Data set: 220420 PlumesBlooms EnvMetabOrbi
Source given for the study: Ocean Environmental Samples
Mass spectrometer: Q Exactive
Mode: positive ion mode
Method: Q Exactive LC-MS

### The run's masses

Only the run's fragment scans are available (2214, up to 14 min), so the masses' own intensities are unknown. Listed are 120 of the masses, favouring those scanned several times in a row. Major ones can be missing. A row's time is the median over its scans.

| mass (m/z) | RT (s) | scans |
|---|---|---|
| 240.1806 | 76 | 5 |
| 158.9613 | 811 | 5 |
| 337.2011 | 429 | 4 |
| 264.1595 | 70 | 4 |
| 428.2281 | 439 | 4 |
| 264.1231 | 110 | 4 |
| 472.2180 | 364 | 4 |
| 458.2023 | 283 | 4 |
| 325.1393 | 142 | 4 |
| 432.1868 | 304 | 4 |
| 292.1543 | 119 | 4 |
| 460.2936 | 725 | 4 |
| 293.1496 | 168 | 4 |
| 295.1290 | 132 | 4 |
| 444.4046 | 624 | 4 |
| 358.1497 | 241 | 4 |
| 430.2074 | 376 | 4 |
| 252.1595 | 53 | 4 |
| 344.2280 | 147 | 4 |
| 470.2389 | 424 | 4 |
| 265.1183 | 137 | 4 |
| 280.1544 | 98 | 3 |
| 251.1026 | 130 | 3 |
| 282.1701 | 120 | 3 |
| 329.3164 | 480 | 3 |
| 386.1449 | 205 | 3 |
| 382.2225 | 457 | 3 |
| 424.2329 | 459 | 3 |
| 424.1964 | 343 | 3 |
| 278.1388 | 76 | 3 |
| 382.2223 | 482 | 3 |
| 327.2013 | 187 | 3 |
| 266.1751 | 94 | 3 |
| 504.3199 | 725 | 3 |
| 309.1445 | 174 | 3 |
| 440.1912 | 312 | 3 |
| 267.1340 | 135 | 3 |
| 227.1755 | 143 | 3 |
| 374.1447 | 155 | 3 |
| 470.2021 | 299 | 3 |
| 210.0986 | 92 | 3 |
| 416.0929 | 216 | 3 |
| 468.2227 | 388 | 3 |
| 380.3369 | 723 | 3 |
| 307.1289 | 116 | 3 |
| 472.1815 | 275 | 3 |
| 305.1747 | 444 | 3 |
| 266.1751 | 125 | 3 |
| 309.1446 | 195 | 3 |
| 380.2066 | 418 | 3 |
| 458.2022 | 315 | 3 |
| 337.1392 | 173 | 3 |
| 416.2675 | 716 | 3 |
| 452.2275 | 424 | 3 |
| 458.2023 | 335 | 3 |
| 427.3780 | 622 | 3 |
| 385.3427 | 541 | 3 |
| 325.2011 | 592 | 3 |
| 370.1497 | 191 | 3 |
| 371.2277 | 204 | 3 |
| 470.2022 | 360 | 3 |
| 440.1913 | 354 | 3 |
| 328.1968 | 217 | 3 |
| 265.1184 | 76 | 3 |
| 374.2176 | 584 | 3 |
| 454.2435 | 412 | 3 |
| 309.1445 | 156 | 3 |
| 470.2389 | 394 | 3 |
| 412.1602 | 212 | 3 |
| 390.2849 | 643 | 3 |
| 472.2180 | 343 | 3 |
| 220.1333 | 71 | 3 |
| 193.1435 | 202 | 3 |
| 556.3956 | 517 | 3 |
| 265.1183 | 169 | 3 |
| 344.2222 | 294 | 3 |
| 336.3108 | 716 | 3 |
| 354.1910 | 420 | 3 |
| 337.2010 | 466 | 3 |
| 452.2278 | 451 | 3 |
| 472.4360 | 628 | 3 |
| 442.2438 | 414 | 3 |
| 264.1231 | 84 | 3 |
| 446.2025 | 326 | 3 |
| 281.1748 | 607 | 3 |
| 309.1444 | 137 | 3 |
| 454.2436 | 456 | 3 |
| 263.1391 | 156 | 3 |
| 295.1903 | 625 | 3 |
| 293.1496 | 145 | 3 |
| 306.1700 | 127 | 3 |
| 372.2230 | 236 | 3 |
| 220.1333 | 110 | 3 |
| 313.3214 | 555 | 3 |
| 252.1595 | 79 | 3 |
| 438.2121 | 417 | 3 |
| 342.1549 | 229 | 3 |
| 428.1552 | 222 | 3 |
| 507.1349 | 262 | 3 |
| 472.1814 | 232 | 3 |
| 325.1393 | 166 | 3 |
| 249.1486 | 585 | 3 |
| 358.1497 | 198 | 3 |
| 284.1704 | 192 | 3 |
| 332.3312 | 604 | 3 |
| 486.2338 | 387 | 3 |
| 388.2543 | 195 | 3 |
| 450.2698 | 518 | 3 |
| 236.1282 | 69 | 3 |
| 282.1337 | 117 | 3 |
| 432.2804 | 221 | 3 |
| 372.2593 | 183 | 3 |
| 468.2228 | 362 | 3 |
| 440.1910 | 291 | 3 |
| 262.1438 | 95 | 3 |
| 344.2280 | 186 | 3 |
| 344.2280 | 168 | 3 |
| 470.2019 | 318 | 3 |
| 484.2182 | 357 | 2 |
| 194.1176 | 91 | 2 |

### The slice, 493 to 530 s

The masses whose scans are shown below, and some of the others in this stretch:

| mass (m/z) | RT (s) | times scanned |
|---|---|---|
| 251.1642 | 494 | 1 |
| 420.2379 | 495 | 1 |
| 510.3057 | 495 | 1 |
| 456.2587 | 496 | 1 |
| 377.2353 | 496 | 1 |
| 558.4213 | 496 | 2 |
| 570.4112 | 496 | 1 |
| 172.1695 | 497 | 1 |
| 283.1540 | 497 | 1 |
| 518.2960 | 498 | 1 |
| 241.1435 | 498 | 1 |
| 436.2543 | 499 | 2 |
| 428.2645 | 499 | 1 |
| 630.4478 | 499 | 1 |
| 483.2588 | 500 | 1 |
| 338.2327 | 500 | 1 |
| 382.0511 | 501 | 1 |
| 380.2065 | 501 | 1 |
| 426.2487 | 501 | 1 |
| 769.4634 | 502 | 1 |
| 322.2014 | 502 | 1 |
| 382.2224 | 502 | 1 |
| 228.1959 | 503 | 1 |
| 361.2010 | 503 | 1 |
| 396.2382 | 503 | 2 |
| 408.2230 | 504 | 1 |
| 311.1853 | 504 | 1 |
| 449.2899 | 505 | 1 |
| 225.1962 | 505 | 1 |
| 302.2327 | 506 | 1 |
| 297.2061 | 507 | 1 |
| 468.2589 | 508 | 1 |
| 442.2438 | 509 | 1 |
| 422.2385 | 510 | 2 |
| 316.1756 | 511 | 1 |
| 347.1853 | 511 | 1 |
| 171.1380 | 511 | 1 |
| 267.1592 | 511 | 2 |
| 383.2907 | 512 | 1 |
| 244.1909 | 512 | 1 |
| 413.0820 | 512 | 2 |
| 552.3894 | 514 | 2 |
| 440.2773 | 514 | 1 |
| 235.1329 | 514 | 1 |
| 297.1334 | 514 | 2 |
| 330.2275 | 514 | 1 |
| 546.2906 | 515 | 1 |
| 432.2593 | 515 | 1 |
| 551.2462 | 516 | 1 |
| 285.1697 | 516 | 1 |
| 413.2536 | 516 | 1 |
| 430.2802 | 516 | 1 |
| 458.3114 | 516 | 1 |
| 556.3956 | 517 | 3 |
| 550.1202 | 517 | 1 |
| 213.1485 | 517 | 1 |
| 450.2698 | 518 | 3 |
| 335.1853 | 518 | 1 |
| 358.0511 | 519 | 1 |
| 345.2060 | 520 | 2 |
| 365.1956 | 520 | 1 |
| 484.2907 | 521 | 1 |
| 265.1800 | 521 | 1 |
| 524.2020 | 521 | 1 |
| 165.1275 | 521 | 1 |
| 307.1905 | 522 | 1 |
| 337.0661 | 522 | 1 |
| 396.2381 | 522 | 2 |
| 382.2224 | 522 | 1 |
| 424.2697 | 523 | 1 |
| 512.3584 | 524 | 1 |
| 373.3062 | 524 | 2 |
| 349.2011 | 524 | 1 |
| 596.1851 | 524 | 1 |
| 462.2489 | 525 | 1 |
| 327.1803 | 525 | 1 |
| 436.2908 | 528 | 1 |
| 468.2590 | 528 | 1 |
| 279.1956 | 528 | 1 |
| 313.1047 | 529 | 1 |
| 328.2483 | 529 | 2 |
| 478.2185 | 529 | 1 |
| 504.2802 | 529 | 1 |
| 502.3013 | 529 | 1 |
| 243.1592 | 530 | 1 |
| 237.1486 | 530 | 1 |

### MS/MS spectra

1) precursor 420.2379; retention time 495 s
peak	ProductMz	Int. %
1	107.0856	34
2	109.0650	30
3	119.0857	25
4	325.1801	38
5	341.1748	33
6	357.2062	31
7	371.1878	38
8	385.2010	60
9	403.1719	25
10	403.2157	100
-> Tentative composition C23H34NO6+. (p = 0.85).
Peaks:
107.0856 C8H11+
109.0650 C7H9O+
119.0857 C9H11+
325.1801 C21H25O3+
341.1748 C21H25O4+
357.2062 C22H29O4+ (loss of CH5NO2)
385.2010 C23H29O5+ (loss of H2O + NH3)

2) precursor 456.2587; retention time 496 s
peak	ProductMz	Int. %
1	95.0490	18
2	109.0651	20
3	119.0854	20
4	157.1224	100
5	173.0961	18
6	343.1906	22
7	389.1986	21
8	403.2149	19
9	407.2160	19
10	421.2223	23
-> Tentative composition C23H38NO8+. Another ion of the same compound would help confirm this. (p = 0.83).
Peaks:
95.0490 C6H7O+
109.0651 C7H9O+
119.0854 C9H11+
157.1224 C9H17O2+
173.0961 C12H13O+
343.1906 C21H27O4+
421.2223 C23H33O7+ (loss of H2O + NH3)

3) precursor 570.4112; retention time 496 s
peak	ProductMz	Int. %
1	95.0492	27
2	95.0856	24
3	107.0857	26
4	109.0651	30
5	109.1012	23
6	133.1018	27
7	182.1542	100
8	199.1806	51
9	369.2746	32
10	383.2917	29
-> By mass alone: 109.1012 C8H13+, 109.0651 C7H9O+, 107.0857 C8H11+, 95.0856 C7H11+, 95.0492 C6H7O+. Candidate ion formulas, none certain: C30H56N3O7+, score 0.43.

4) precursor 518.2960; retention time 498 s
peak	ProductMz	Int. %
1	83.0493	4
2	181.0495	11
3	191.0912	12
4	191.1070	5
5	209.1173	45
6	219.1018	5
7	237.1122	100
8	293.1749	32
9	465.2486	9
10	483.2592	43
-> Likely formula C25H40O10 ([M+NH4]+, ion C25H44NO10+). (p = 0.90).
Peaks:
83.0493 C5H7O+
181.0495 C9H9O4+
191.0912 C8H15O5+
191.1070 C12H15O2+
209.1173 C12H17O3+
219.1018 C13H15O3+
237.1122 C13H17O4+
293.1749 C17H25O4+
465.2486 C25H37O8+ (loss of 2 H2O + NH3)
483.2592 C25H39O9+ (loss of H2O + NH3)

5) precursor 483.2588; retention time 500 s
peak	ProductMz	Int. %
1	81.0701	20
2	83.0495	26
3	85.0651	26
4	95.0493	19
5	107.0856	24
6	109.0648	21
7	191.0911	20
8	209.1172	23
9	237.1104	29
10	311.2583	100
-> Precursor ion composition C25H39O9+; no structure assigned.
Peaks:
81.0701 C6H9+
83.0495 C5H7O+
85.0651 C5H9O+
95.0493 C6H7O+
107.0856 C8H11+
109.0648 C7H9O+
191.0911 C8H15O5+
209.1172 C12H17O3+
311.2583 C19H35O3+

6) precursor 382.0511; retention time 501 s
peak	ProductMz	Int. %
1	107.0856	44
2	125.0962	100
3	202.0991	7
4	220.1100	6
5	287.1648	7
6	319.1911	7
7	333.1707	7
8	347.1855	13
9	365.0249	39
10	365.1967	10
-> Mass differences fit NH3 to 365.0249. By mass alone: 125.0962 C8H13O+, 107.0856 C8H11+. Candidate ion formulas, none certain: C17H17ClNO5S+, score 0.42.

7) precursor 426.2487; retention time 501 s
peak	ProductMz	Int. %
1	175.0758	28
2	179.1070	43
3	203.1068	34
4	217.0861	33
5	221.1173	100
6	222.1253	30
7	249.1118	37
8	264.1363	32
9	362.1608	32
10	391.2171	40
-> Likely formula C22H32O7 ([M+NH4]+, ion C22H36NO7+). (p = 0.94).
Peaks:
175.0758 C11H11O2+
179.1070 C11H15O2+
203.1068 C13H15O2+
217.0861 C13H13O3+
221.1173 C13H17O3+
222.1253 C13H18O3+•
249.1118 C14H17O4+
264.1363 C15H20O4+•

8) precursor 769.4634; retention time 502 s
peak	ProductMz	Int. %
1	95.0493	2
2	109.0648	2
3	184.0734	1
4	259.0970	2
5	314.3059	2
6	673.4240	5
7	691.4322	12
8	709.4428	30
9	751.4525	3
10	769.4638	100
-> Mass differences fit H2O to 751.4525, C2H4O2 to 709.4428. By mass alone: 109.0648 C7H9O+, 95.0493 C6H7O+.

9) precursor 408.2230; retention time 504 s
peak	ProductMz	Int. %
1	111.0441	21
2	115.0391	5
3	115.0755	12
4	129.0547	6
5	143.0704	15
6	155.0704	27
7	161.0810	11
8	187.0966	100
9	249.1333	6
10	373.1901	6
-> Likely formula C18H30O9 ([M+NH4]+, ion C18H34NO9+). (p = 0.99).
Peaks:
111.0441 C6H7O2+
115.0391 C5H7O3+
115.0755 C6H11O2+
129.0547 C6H9O3+
143.0704 C7H11O3+
155.0704 C8H11O3+
161.0810 C7H13O4+
187.0966 C9H15O4+
249.1333 C11H21O6+
Candidates for C18H30O9 [M+NH4]+, with the chance of each:
COC(=O)CCCCC(=O)OCCOCCOC(=O)CCCCC(=O)OC (in silico) 0.16
CCCC(C(=O)OC)C(=O)OCCOCCOC(=O)C(CCC)C(=O)OC 0.05
COC(=O)C(C(=O)OCCOCCOC(=O)C(C(=O)OC)C(C)C)C(C)C 0.05
other 0.74

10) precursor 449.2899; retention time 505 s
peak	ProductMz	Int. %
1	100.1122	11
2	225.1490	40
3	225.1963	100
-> Tentative composition C26H41O6+. Another ion of the same compound would help confirm this. Some main peaks are unassigned, so the spectrum may be mixed.

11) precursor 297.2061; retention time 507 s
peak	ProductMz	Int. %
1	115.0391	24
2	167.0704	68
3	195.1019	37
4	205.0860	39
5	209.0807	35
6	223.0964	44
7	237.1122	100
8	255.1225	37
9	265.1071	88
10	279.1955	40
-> Tentative composition C17H29O4+.

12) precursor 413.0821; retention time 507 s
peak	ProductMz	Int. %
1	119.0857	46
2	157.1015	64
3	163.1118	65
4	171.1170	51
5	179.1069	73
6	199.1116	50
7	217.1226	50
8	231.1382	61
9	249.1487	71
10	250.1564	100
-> By mass alone: 171.1170 C13H15+, 163.1118 C11H15O+, 157.1015 C12H13+, 119.0857 C9H11+. Candidate ion formulas, none certain: C19H22ClO6S+, score 0.10; C16H22BrN4O4+, score 0.09.

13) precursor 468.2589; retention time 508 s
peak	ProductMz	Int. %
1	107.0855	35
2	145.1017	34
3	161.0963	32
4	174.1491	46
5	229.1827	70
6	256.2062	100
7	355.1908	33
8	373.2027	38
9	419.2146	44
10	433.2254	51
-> Tentative composition C24H38NO8+. (p = 0.63).
Peaks:
107.0855 C8H11+
145.1017 C11H13+
161.0963 C11H13O+
174.1491 C9H20NO2+
229.1827 C16H23N+•
256.2062 C18H26N+
355.1908 C22H27O4+

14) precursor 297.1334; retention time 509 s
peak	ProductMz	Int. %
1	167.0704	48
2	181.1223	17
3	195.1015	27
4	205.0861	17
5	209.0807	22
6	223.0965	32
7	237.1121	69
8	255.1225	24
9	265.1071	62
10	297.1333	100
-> Likely formula C15H20O6 ([M+H]+, ion C15H21O6+). (p = 0.71).
Peaks:
167.0704 C9H11O3+
181.1223 C11H17O2+
195.1015 C11H15O3+
205.0861 C12H13O3+ (loss of C3H8O3)
209.0807 C11H13O4+ (loss of C4H8O2)
223.0965 C12H15O4+ (loss of C3H6O2)
237.1121 C13H17O4+ (loss of C2H4O2)
255.1225 C13H19O5+ (loss of C2H2O)
265.1071 C14H17O5+ (loss of CH4O)
297.1333 C15H21O6+ precursor
Candidates for C15H20O6 [M+H]+, with the chance of each:
COC(=O)C1=C(O)C(C(=O)OC)C2CC(=O)CC1C2(C)C 0.04
COC(=O)C1(C)CC2C(C(C)=O)=CC1C(=O)C2(OC)OC 0.04
COC(=O)C1C2C(=O)CC(C)(C(=O)C2(C)C)C1C(=O)OC 0.03
other 0.89

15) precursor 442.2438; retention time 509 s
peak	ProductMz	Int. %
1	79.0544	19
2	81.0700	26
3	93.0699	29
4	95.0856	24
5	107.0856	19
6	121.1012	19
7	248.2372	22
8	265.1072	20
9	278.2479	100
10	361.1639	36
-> Tentative composition C22H36NO8+. (p = 0.84).
Peaks:
79.0544 C6H7+
81.0700 C6H9+
93.0699 C7H9+
95.0856 C7H11+
107.0856 C8H11+
121.1012 C9H13+
248.2372 C17H30N+
265.1072 C14H17O5+
278.2479 C18H32NO+
361.1639 C20H25O6+

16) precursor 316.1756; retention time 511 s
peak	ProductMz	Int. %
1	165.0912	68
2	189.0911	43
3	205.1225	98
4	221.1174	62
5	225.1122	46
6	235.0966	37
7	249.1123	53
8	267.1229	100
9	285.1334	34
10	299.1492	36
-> Likely formula C15H22O6 ([M+NH4]+, ion C15H26NO6+). (p = 0.99).
Peaks:
165.0912 C10H13O2+
189.0911 C12H13O2+
205.1225 C13H17O2+
221.1174 C13H17O3+
225.1122 C12H17O4+ (loss of C3H9NO2)
235.0966 C13H15O4+
249.1123 C14H17O4+
267.1229 C14H19O5+
285.1334 C14H21O6+ (loss of CH5N)
299.1492 C15H23O6+ (loss of NH3)

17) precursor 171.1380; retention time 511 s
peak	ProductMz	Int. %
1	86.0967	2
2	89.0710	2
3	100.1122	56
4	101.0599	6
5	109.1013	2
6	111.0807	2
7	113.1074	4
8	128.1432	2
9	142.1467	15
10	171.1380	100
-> Likely formula C10H18O2 ([M+H]+, ion C10H19O2+).

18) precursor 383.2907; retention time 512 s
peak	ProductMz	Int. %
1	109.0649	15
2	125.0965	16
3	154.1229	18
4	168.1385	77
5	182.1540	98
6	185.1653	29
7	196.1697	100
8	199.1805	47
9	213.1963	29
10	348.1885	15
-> Formula only (level 4): ion C21H39N2O4+; adduct uncertain.
Peaks:
109.0649 C7H9O+
125.0965 C8H13O+
154.1229 C9H16NO+
168.1385 C10H18NO+
182.1540 C11H20NO+
185.1653 C10H21N2O+
196.1697 C12H22NO+
199.1805 C11H23N2O+
213.1963 C12H25N2O+

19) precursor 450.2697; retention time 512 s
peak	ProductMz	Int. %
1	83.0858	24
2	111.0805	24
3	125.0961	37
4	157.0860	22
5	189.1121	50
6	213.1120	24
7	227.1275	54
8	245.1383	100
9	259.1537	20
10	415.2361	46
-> Tentative composition C21H40NO9+.
Peaks:
83.0858 C6H11+
111.0805 C7H11O+
125.0961 C8H13O+
157.0860 C8H13O3+
189.1121 C9H17O4+
213.1120 C11H17O4+
227.1275 C12H19O4+
245.1383 C12H21O5+
259.1537 C13H23O5+

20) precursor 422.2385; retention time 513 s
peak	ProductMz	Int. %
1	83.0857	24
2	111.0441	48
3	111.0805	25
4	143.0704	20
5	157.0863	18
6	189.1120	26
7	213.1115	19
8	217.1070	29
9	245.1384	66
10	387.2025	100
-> Likely formula C19H32O9 ([M+NH4]+, ion C19H36NO9+). (p = 0.99).
Peaks:
83.0857 C6H11+
111.0441 C6H7O2+
111.0805 C7H11O+
143.0704 C7H11O3+
157.0863 C8H13O3+
189.1120 C9H17O4+
213.1115 C11H17O4+
217.1070 C10H17O5+
245.1384 C12H21O5+
387.2025 C19H31O8+ (loss of H2O + NH3)

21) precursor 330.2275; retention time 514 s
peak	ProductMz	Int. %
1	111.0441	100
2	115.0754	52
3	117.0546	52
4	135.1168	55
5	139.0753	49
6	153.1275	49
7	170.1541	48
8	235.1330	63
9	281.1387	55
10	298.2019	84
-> Tentative composition C17H32NO5+. (p = 0.82).
Peaks:
111.0441 C6H7O2+
115.0754 C6H11O2+
117.0546 C5H9O3+
135.1168 C10H15+
139.0753 C8H11O2+
153.1275 C10H17O+
170.1541 C10H20NO+
235.1330 C14H19O3+
298.2019 C16H28NO4+ (loss of CH4O)

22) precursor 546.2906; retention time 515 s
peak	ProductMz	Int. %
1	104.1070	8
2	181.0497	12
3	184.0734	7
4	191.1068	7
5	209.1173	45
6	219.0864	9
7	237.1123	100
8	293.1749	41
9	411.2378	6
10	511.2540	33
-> Tentative composition C26H44NO11+. (p = 0.55).
Peaks:
181.0497 C9H9O4+
191.1068 C12H15O2+
209.1173 C12H17O3+
219.0864 C9H15O6+
237.1123 C13H17O4+
293.1749 C17H25O4+
411.2378 C22H35O7+
511.2540 C26H39O10+ (loss of H2O + NH3)

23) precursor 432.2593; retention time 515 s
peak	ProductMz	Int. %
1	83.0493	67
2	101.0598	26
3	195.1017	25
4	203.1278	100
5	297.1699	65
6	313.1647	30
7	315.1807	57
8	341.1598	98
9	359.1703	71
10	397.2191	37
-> Likely formula C21H34O8 ([M+NH4]+, ion C21H38NO8+). (p = 0.82).
Peaks:
83.0493 C5H7O+
101.0598 C5H9O2+
195.1017 C11H15O3+
203.1278 C10H19O4+
297.1699 C16H25O5+
313.1647 C16H25O6+
315.1807 C16H27O6+
359.1703 C17H27O8+ (loss of C4H11N)

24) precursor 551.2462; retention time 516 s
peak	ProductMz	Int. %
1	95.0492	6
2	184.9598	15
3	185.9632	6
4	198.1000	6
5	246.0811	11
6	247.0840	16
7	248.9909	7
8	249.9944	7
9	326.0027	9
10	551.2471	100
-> The ion is C26H40NaO11+. Another ion of the same compound would help confirm this.

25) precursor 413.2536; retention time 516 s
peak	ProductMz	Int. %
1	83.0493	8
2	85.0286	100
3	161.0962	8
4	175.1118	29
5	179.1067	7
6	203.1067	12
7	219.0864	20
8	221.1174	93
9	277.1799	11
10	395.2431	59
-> Tentative composition C22H37O7+. (p = 0.80).
Peaks:
83.0493 C5H7O+
85.0286 C4H5O2+
161.0962 C11H13O+
175.1118 C12H15O+
179.1067 C11H15O2+
203.1067 C13H15O2+
219.0864 C9H15O6+
221.1174 C13H17O3+
277.1799 C17H25O3+
395.2431 C22H35O6+ (loss of H2O)

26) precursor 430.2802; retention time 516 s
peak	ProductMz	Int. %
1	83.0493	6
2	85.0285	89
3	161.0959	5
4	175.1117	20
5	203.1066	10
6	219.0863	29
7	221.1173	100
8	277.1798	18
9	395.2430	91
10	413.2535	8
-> The ion is C22H40NO7+. (p = 0.91).
Peaks:
83.0493 C5H7O+
85.0285 C4H5O2+
161.0959 C11H13O+
175.1117 C12H15O+
203.1066 C13H15O2+
219.0863 C9H15O6+
221.1173 C13H17O3+
395.2430 C22H35O6+ (loss of H2O + NH3)
413.2535 C22H37O7+ (loss of NH3)

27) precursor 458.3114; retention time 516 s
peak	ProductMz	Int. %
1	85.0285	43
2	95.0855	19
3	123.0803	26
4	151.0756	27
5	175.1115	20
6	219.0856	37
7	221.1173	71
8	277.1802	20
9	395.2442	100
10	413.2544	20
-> Tentative composition C24H44NO7+. (p = 0.52).
Peaks:
85.0285 C4H5O2+
95.0855 C7H11+
123.0803 C8H11O+
151.0756 C9H11O2+
175.1115 C12H15O+
219.0856 C9H15O6+
221.1173 C13H17O3+
395.2442 C22H35O6+
413.2544 C22H37O7+ (loss of C2H7N)

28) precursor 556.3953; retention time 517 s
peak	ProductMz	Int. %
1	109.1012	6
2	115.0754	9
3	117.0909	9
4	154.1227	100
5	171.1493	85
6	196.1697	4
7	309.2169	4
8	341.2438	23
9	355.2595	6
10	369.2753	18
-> Candidate ion formulas, none certain: C29H54N3O7+, score 0.53. Under C29H54N3O7+: assigned ions: 369.2753 C20H37N2O4+, 355.2595 C19H35N2O4+, 341.2438 C18H33N2O4+, 196.1697 C12H22NO+, 171.1493 C9H19N2O+, 154.1227 C9H16NO+, 117.0909 C6H13O2+, 115.0754 C6H11O2+, 109.1012 C8H13+.

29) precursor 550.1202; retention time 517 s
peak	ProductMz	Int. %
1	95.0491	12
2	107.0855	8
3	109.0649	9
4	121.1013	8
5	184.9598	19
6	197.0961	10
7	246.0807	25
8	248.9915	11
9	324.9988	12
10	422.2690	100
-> By mass alone: 121.1013 C9H13+, 109.0649 C7H9O+, 107.0855 C8H11+, 95.0491 C6H7O+.

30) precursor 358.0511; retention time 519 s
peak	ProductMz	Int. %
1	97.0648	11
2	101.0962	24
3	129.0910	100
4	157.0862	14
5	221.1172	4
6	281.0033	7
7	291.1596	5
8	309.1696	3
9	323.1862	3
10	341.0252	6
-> By mass alone: 157.0862 C8H13O3+, 129.0910 C7H13O2+, 101.0962 C6H13O+, 97.0648 C6H9O+. Candidate ion formulas, none certain: C15H17ClNO5S+, score 0.43; C14H17NO6PS+, score 0.17.

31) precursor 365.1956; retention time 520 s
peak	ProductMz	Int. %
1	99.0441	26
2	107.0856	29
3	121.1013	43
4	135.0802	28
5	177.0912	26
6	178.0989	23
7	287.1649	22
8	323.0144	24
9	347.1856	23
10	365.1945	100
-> The ion is C20H29O6+. (p = 0.99).
Peaks:
99.0441 C5H7O2+
107.0856 C8H11+
121.1013 C9H13+
135.0802 C9H11O+
177.0912 C11H13O2+
178.0989 C11H14O2+•
287.1649 C18H23O3+ (loss of C2H6O3)
347.1856 C20H27O5+ (loss of H2O)
365.1945 C20H29O6+ precursor

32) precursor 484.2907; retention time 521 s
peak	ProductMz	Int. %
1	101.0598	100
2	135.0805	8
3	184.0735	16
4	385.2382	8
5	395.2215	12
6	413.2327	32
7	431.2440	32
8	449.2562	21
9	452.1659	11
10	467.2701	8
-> Likely formula C25H38O8 ([M+NH4]+, ion C25H42NO8+). (p = 0.93).
Peaks:
101.0598 C5H9O2+
135.0805 C9H11O+
385.2382 C24H33O4+
395.2215 C25H31O4+
413.2327 C25H33O5+
431.2440 C25H35O6+ (loss of 2 H2O + NH3)

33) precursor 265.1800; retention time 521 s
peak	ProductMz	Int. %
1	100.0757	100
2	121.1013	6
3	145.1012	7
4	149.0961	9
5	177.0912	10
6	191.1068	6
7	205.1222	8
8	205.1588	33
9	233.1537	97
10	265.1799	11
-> The ion is C16H25O3+. (p = 0.99).
Peaks:
121.1013 C9H13+
145.1012 C11H13+
149.0961 C10H13O+
177.0912 C11H13O2+ (loss of C5H12O)
191.1068 C12H15O2+ (loss of C4H10O)
205.1222 C13H17O2+ (loss of C3H8O)
205.1588 C14H21O+ (loss of C2H4O2)
233.1537 C15H21O2+ (loss of CH4O)
265.1799 C16H25O3+ precursor

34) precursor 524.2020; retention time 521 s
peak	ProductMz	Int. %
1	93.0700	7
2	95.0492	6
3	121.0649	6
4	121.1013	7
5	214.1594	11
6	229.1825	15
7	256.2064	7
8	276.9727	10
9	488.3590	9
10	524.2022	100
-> By mass alone: 121.1013 C9H13+, 121.0649 C8H9O+, 95.0492 C6H7O+, 93.0700 C7H9+.

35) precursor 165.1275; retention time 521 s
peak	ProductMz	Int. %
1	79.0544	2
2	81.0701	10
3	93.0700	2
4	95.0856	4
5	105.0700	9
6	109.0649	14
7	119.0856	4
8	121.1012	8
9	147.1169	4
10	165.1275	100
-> The ion is C11H17O+. (p = 1.00).
Peaks:
79.0544 C6H7+ (loss of C5H10O)
81.0701 C6H9+ (loss of C5H8O)
93.0700 C7H9+ (loss of C4H8O)
95.0856 C7H11+ (loss of C4H6O)
105.0700 C8H9+ (loss of C3H8O)
109.0649 C7H9O+ (loss of C4H8)
119.0856 C9H11+ (loss of C2H6O)
121.1012 C9H13+ (loss of C2H4O)
147.1169 C11H15+ (loss of H2O)
165.1275 C11H17O+ precursor

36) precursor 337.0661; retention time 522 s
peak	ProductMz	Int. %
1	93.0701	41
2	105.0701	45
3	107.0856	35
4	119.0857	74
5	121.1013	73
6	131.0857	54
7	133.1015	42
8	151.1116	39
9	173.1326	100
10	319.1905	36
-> By mass alone: 133.1015 C10H13+, 131.0857 C10H11+, 121.1013 C9H13+, 119.0857 C9H11+, 107.0856 C8H11+, 105.0701 C8H9+, 93.0701 C7H9+.

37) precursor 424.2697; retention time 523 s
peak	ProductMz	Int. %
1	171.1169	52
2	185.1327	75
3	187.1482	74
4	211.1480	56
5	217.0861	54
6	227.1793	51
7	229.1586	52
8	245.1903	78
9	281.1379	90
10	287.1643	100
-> By mass alone: 171.1169 C13H15+. Candidate ion formulas, none certain: C23H38NO6+, score 0.44.

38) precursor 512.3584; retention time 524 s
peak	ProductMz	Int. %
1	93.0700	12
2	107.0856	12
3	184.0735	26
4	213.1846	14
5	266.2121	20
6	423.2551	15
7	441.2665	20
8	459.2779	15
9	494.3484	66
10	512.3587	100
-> Mass differences fit H2O to 494.3484. By mass alone: 107.0856 C8H11+, 93.0700 C7H9+.

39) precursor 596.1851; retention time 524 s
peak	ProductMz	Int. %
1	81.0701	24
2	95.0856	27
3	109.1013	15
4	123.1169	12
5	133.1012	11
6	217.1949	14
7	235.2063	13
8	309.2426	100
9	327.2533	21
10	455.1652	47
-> Mass differences fit C2H8NO4P to 455.1652. By mass alone: 133.1012 C10H13+, 123.1169 C9H15+, 109.1013 C8H13+, 95.0856 C7H11+, 81.0701 C6H9+.

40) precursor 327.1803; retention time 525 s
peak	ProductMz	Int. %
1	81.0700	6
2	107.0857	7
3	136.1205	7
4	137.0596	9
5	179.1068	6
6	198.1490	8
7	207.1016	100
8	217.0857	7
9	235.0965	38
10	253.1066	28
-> Likely formula C17H26O6 ([M+H]+, ion C17H27O6+). (p = 0.79).
Peaks:
81.0700 C6H9+
107.0857 C8H11+
137.0596 C8H9O2+
179.1068 C11H15O2+
207.1016 C12H15O3+
253.1066 C13H17O5+ (loss of C4H10O)

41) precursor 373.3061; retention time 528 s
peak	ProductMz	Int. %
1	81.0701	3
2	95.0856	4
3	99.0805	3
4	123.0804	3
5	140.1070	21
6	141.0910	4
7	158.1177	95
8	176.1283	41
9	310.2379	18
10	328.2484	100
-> Tentative composition C20H41N2O4+. (p = 0.71).
Peaks:
140.1070 C8H14NO+
158.1177 C8H16NO2+
176.1283 C8H18NO3+
310.2379 C18H32NO3+
328.2484 C18H34NO4+ (loss of C2H7N)

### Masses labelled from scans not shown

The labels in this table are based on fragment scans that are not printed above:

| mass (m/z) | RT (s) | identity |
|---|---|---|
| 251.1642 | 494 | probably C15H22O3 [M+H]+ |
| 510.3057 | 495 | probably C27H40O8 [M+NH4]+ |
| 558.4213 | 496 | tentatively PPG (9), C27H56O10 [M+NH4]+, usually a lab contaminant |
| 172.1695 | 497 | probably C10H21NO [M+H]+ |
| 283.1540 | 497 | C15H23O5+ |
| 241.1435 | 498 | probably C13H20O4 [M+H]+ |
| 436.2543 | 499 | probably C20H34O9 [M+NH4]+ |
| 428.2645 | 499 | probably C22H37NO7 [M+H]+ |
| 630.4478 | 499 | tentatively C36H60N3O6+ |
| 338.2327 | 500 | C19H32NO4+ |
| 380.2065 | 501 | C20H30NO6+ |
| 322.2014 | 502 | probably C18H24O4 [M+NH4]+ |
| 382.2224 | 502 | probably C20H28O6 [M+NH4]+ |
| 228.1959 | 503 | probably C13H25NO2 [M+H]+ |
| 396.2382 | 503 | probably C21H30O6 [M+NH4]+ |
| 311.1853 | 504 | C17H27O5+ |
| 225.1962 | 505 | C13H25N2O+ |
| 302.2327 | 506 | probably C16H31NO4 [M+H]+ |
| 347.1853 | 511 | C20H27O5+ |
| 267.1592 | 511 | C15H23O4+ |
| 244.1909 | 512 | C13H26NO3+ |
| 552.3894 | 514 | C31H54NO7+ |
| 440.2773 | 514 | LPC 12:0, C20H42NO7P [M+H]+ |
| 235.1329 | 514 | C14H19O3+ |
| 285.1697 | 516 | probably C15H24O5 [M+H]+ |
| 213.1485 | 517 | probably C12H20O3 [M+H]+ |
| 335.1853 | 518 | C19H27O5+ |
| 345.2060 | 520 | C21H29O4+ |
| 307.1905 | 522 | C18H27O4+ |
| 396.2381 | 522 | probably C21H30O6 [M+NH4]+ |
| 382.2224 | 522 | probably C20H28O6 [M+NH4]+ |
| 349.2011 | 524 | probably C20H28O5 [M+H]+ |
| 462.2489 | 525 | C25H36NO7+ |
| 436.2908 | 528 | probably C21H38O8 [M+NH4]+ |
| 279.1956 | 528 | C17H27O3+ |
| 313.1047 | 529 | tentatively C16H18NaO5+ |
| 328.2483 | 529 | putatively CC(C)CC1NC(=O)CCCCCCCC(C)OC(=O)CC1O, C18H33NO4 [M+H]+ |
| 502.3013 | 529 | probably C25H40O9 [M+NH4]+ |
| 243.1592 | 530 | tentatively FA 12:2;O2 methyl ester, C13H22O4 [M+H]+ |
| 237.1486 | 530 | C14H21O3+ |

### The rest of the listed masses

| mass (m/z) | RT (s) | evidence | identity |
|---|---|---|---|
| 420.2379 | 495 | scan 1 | tentatively C23H34NO6+ |
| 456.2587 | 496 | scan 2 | tentatively C23H38NO8+ |
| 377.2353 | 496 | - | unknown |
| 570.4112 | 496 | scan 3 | unknown |
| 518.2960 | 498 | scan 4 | probably C25H40O10 [M+NH4]+ |
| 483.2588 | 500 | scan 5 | C25H39O9+ |
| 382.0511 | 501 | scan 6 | unknown |
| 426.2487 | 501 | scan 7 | probably C22H32O7 [M+NH4]+ |
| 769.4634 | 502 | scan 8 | unknown |
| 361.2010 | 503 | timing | probably [M+H-H2O]+ of the molecule that gives 396.2382 (C21H30O6) |
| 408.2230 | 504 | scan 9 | probably C18H30O9 [M+NH4]+ |
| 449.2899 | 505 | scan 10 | tentatively C26H41O6+ (the spectrum may be mixed) |
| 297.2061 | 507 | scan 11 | tentatively C17H29O4+ |
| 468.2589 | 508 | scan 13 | tentatively C24H38NO8+ |
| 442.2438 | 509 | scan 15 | tentatively C22H36NO8+ |
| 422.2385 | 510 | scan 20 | probably C19H32O9 [M+NH4]+ |
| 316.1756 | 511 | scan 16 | probably C15H22O6 [M+NH4]+ |
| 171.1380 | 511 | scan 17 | probably C10H18O2 [M+H]+ |
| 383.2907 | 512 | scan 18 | C21H39N2O4+ |
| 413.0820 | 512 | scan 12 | unknown |
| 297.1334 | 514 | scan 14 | probably C15H20O6 [M+H]+ |
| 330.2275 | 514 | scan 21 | tentatively C17H32NO5+ |
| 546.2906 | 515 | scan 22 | tentatively C26H44NO11+ |
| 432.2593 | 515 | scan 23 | probably C21H34O8 [M+NH4]+ |
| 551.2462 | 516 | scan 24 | probably C26H40NaO11+ |
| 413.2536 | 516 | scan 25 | tentatively C22H37O7+ |
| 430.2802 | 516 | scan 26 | C22H40NO7+ |
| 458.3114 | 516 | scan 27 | tentatively C24H44NO7+ |
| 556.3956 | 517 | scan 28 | unknown |
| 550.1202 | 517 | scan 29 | unknown |
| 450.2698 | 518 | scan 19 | tentatively C21H40NO9+ |
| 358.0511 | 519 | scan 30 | unknown |
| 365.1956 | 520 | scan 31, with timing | probably [M+H]+ of the molecule that gives 382.2224 (C20H28O6) |
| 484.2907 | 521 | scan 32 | probably C25H38O8 [M+NH4]+ |
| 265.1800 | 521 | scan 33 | C16H25O3+ |
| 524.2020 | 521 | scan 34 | unknown |
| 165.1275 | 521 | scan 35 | C11H17O+ |
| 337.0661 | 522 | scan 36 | unknown |
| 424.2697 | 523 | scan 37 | unknown |
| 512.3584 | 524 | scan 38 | unknown |
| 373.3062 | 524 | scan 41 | tentatively C20H41N2O4+ |
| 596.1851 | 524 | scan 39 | unknown |
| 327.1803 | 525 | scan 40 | probably C17H26O6 [M+H]+ |
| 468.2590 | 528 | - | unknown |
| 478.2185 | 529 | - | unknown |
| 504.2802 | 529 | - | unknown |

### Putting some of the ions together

- At 503 s, 2 masses probably come from one molecule, C21H30O6: 396.2382 [M+NH4]+ and 361.2010 [M+H-H2O]+.
- At 522 s, 2 masses probably come from one molecule, C20H28O6: 382.2224 [M+NH4]+ and 365.1956 [M+H]+.